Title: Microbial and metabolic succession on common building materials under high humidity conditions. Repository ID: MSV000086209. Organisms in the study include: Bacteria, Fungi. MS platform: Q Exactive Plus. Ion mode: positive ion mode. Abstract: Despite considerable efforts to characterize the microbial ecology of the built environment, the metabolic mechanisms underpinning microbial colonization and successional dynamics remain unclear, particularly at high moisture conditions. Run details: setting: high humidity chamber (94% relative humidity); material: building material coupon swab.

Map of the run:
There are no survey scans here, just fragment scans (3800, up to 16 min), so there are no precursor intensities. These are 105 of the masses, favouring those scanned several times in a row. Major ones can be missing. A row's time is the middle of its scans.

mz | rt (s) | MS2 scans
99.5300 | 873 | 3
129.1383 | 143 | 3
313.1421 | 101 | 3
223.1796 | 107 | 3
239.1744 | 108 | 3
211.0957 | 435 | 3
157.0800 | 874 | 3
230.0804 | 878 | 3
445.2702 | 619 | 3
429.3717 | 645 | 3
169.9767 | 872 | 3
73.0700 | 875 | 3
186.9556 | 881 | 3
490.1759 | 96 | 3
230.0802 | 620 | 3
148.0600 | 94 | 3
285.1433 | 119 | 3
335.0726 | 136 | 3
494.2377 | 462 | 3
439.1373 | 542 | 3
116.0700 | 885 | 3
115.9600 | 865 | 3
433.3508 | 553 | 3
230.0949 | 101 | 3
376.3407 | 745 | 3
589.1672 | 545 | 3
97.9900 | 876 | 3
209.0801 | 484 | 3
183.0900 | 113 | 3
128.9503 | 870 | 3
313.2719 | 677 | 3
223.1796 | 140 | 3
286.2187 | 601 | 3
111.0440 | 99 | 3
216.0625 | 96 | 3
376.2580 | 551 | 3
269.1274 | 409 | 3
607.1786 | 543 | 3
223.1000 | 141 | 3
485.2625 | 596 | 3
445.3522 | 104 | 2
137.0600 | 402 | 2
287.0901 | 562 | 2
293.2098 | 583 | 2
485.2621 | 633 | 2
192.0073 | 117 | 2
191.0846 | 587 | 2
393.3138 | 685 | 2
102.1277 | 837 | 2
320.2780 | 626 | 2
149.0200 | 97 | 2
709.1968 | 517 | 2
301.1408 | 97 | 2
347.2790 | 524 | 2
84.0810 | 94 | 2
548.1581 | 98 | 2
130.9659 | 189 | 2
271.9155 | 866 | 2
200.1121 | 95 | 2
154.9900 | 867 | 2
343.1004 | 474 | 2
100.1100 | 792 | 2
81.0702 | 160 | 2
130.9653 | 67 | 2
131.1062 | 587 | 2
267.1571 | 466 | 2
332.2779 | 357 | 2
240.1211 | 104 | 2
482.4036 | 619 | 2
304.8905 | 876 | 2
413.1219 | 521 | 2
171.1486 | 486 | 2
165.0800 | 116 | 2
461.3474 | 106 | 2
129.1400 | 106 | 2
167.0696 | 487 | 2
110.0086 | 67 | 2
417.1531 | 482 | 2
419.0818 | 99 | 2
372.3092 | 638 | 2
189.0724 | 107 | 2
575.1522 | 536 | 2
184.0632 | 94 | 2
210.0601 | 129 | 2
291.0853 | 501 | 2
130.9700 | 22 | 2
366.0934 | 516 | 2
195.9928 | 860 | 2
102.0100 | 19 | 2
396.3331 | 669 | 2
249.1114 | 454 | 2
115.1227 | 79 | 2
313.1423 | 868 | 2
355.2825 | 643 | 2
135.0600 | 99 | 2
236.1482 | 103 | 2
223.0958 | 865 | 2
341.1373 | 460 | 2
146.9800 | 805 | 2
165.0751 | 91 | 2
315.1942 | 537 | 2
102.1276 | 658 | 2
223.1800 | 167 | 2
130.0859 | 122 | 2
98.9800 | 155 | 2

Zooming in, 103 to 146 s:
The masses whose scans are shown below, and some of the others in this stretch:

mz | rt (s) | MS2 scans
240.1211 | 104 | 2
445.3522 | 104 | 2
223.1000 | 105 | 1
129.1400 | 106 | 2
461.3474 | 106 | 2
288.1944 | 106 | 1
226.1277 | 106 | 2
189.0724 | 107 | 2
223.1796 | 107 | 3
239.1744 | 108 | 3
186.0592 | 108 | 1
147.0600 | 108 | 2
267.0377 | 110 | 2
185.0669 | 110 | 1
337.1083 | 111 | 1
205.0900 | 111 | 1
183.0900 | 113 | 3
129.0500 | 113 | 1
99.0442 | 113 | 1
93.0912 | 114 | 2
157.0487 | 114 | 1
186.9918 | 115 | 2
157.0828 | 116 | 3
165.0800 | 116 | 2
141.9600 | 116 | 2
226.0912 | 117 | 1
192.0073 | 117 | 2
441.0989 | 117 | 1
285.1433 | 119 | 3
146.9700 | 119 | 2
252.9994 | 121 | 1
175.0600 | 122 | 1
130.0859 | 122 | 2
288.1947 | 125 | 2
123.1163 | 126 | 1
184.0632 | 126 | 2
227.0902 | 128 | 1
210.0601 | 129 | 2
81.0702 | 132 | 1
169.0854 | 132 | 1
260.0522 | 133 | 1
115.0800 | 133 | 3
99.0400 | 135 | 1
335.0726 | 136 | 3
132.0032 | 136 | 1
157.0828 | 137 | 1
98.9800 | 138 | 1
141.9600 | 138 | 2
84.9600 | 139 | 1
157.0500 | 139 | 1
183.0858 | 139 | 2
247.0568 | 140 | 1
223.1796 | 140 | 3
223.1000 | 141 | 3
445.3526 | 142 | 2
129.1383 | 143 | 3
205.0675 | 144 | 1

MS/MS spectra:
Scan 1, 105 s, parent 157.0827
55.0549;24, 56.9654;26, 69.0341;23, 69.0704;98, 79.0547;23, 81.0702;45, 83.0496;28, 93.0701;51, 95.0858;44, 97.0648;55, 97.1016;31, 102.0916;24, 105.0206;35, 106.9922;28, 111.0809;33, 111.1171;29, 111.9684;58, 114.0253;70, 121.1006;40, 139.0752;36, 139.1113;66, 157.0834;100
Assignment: Ion formula probably C6H14NaO3+. This scan alone may not settle the call. Much of the strong signal is not assigned to this ion.

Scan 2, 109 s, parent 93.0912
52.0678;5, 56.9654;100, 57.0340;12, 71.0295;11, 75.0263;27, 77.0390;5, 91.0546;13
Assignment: Formula: undetermined. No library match.

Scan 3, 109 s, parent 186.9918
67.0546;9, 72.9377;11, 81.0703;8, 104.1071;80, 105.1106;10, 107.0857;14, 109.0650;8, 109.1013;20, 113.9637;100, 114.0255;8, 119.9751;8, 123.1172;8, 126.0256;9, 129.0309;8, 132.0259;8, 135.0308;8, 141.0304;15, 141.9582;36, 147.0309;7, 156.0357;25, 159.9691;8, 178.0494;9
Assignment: Reads as iron adduct ion (FeC5H9NO3+). Estimated probability 0.86.

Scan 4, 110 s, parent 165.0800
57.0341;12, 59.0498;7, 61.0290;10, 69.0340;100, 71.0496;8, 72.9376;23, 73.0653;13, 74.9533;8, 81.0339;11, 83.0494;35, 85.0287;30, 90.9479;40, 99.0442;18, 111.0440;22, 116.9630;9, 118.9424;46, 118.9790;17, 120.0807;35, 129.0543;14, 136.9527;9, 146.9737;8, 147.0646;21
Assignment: By mass alone: 120.0807 C8H10N+, 99.0442 C5H7O2+, 73.0653 C4H9O+, 71.0496 C4H7O+, 59.0498 C3H7O+, 57.0341 C3H5O+. Formula: undetermined. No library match.

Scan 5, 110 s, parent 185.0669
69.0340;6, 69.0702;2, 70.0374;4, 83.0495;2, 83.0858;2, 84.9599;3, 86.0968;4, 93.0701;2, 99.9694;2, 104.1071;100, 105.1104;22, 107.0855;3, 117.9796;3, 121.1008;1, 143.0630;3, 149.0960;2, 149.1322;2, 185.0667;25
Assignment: Likely choline sulfate, C[N+](C)(C)CCOS(=O)(=O)[O-] (C5H13NO4S, [M+H]+). What was isolated is the M+1 isotope of that ion. Estimated probability 0.77.

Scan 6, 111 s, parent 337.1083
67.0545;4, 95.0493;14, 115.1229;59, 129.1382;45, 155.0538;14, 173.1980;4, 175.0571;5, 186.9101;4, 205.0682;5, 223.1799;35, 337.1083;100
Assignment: Ion formula probably C11H22NaO10+. This ion alone may not settle the call. Much of the strong signal is not assigned to this ion.

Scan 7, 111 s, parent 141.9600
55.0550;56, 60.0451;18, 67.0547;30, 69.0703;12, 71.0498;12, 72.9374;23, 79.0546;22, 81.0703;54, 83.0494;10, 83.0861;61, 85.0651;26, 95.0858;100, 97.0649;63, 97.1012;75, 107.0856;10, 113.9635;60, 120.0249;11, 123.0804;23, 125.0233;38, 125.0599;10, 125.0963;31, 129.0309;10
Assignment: Formula: undetermined. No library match.

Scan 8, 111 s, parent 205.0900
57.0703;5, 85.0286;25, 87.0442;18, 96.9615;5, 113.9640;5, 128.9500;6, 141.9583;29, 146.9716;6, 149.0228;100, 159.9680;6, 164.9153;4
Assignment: By mass alone: 87.0442 C4H7O2+, 85.0286 C4H5O2+. Formula: undetermined. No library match.

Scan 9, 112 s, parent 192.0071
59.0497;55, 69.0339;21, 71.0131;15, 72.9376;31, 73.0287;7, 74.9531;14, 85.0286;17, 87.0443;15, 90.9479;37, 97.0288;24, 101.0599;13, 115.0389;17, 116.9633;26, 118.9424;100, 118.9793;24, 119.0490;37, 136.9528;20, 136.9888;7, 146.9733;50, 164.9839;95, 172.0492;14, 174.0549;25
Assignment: Reads as iron adduct ion (FeC5H12O4+). Estimated probability 0.92.

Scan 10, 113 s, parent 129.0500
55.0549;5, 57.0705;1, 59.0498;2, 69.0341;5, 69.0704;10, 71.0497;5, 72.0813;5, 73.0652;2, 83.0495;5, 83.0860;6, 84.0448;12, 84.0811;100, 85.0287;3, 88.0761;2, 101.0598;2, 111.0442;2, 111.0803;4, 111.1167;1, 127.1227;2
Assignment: By mass alone: 69.0704 C5H9+. Formula: undetermined. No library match.

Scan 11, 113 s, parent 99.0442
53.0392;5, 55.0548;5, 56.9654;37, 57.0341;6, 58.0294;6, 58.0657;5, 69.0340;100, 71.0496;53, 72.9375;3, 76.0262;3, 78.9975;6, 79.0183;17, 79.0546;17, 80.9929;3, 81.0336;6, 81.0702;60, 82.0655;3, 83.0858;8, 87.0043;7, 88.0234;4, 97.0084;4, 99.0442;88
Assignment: Ion formula probably C5H7O2+. Estimated probability 0.62.
Assigned peaks: 53.0392: C4H5+ (loss of CH2O2); 55.0548: C4H7+ (loss of CO2); 57.0341: C3H5O+ (loss of C2H2O); 69.0340: C4H5O+ (loss of CH2O); 71.0496: C4H7O+ (loss of CO); 81.0336: C5H5O+ (loss of H2O); 99.0442: precursor

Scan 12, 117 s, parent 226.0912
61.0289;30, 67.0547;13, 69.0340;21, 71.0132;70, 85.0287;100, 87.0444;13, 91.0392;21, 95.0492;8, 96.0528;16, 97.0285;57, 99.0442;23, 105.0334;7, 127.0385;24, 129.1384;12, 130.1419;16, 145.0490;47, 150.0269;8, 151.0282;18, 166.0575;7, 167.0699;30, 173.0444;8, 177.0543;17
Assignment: Ion C7H16NO7+, likely [M+NH4]+ of C7H12O7; structure open. Estimated probability 0.93.
Chance of each structure for C7H12O7 [M+NH4]+: O=COC1OC(C(O)CO)C(O)C1O (0.07); [3,4,5-trihydroxy-6-(hydroxymethyl)oxan-2-yl] formate, O=COC1OC(CO)C(O)C(O)C1O (in silico) (0.05); (3,4,5-trihydroxy-6-methoxyoxan-2-yl) formate, COC1OC(OC=O)C(O)C(O)C1O (0.04); not listed (0.84)
Assigned peaks: 61.0289: C2H5O2+; 67.0547: C5H7+; 69.0340: C4H5O+; 71.0132: C3H3O2+; 85.0287: C4H5O2+; 87.0444: C4H7O2+; 91.0392: C3H7O3+; 95.0492: C6H7O+; 97.0285: C5H5O2+; 99.0442: C5H7O2+; 127.0385: C6H7O3+; 145.0490: C6H9O4+; 173.0444: C7H9O5+ (loss of 2 H2O + NH3)

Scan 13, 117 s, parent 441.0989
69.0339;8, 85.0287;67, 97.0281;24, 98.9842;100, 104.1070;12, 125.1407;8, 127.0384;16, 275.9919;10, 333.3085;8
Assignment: Ion C12H26O15P+, likely [M+H]+ of C12H25O15P; structure open. Estimated probability 0.91.
Assigned peaks: 69.0339: C4H5O+; 85.0287: C4H5O2+; 97.0281: C5H5O2+; 98.9842: H4O4P+; 127.0384: C6H7O3+

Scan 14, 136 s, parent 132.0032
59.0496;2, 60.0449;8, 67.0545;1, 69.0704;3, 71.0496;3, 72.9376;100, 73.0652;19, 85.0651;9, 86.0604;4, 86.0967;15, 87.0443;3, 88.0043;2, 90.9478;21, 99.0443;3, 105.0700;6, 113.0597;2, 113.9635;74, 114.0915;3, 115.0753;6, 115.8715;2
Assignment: Formula: undetermined. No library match.

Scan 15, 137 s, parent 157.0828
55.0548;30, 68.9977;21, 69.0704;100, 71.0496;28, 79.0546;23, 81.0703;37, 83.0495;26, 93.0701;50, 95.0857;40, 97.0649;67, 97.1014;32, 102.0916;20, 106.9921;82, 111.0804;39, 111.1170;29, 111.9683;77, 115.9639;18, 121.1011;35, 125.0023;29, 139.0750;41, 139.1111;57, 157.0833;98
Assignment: Ion formula probably C6H14NaO3+. This scan alone may not settle the call.

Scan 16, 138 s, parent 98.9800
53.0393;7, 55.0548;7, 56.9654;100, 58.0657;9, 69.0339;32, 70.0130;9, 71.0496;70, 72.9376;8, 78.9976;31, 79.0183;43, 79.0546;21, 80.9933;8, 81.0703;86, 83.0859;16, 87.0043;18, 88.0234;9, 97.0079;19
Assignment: Formula: undetermined. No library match.

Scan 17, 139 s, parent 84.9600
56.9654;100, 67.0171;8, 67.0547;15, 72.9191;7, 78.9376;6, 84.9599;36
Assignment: Mass differences fit CO to 56.9654. Formula: undetermined. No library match.

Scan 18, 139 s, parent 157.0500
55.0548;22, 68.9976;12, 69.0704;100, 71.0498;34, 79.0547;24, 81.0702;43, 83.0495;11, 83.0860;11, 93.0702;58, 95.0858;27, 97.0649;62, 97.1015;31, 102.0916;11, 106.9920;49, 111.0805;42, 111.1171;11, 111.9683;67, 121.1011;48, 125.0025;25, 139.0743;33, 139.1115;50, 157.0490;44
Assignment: Ion formula probably C7H9O4+. This scan alone may not settle the call.

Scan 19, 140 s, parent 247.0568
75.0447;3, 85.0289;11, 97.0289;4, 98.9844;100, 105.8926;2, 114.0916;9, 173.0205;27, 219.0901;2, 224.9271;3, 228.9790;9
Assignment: Likely glycero-3-phospho-(1'-glycerol), O=P(O)(OCC(O)CO)OCC(O)CO (C6H15O8P, [M+H]+). Estimated probability 0.70.
Chance of each structure for C6H15O8P [M+H]+: glycero-3-phospho-(1'-glycerol), O=P(O)(OCC(O)CO)OCC(O)CO (0.70); O=P(O)(OCC(O)CO)OC(CO)CO (0.04); not listed (0.26)
Assigned peaks: 85.0289: C4H5O2+; 98.9844: H4O4P+; 173.0205: C3H10O6P+ (loss of C3H6O2)

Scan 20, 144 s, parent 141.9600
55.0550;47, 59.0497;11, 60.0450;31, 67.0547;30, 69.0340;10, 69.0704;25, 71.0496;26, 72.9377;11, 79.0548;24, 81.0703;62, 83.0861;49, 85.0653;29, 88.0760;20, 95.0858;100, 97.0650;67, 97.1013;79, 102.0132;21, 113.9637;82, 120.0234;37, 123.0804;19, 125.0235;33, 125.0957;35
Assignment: Formula: undetermined. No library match.

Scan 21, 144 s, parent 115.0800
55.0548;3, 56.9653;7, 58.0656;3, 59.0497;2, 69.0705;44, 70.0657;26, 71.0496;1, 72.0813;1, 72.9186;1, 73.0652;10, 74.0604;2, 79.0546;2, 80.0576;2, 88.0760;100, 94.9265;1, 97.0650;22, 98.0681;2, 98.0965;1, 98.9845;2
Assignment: Formula: undetermined. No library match.

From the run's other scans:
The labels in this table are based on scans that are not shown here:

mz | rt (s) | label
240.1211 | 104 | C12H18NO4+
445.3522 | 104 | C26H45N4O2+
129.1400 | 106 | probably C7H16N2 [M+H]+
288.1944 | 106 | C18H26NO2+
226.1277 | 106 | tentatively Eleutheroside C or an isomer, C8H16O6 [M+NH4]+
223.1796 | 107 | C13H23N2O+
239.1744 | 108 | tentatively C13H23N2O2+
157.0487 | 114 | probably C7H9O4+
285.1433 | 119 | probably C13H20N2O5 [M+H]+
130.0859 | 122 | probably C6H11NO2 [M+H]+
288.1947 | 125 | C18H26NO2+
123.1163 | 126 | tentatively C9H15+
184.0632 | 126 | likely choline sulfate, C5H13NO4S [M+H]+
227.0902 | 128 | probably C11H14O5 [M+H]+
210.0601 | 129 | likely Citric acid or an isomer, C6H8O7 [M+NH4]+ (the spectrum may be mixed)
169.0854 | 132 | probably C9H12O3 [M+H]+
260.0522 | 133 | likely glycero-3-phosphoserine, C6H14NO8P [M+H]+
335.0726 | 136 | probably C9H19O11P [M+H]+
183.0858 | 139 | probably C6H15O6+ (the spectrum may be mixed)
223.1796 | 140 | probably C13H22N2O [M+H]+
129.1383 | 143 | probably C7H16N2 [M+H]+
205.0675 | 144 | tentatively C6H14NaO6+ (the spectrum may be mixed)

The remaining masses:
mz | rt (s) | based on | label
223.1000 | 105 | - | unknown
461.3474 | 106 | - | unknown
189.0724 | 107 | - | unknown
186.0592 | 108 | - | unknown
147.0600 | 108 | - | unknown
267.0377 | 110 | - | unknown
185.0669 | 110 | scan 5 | perhaps an isotope peak of C5H14NO4S+
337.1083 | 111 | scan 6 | tentatively C11H22NaO10+ (the spectrum may be mixed)
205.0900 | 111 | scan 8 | unknown
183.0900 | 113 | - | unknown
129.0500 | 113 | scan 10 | unknown
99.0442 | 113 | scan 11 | tentatively C5H7O2+
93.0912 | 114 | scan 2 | unknown
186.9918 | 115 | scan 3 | probably an iron adduct ion
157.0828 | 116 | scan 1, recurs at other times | tentatively C6H14NaO3+ (the spectrum may be mixed) (perhaps background, or a peak's tail)
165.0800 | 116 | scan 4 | unknown
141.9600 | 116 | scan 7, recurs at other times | unknown (perhaps background, or a peak's tail)
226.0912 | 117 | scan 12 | probably C7H12O7 [M+NH4]+
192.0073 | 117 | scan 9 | probably an iron adduct ion
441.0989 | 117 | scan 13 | probably C12H25O15P [M+H]+
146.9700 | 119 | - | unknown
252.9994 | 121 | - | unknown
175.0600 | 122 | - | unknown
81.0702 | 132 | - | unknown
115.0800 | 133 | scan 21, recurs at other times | unknown (perhaps background, or a peak's tail)
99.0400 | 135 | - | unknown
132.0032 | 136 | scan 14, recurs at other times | unknown (perhaps background, or a peak's tail)
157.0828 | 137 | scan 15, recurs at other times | tentatively C6H14NaO3+ (perhaps background, or a peak's tail)
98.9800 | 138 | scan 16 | unknown
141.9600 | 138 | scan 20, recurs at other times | unknown (perhaps background, or a peak's tail)
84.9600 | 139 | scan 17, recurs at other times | unknown (perhaps background, or a peak's tail)
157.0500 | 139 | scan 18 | tentatively C7H9O4+
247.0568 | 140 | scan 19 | likely glycero-3-phospho-(1'-glycerol), C6H15O8P [M+H]+
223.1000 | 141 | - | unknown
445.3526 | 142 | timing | probably [2M+H]+ of the molecule that gives 223.1796 (C13H22N2O)

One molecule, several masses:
- At 140 s, 2 masses probably come from one molecule, C13H22N2O: 223.1796 [M+H]+ and 445.3526 [2M+H]+.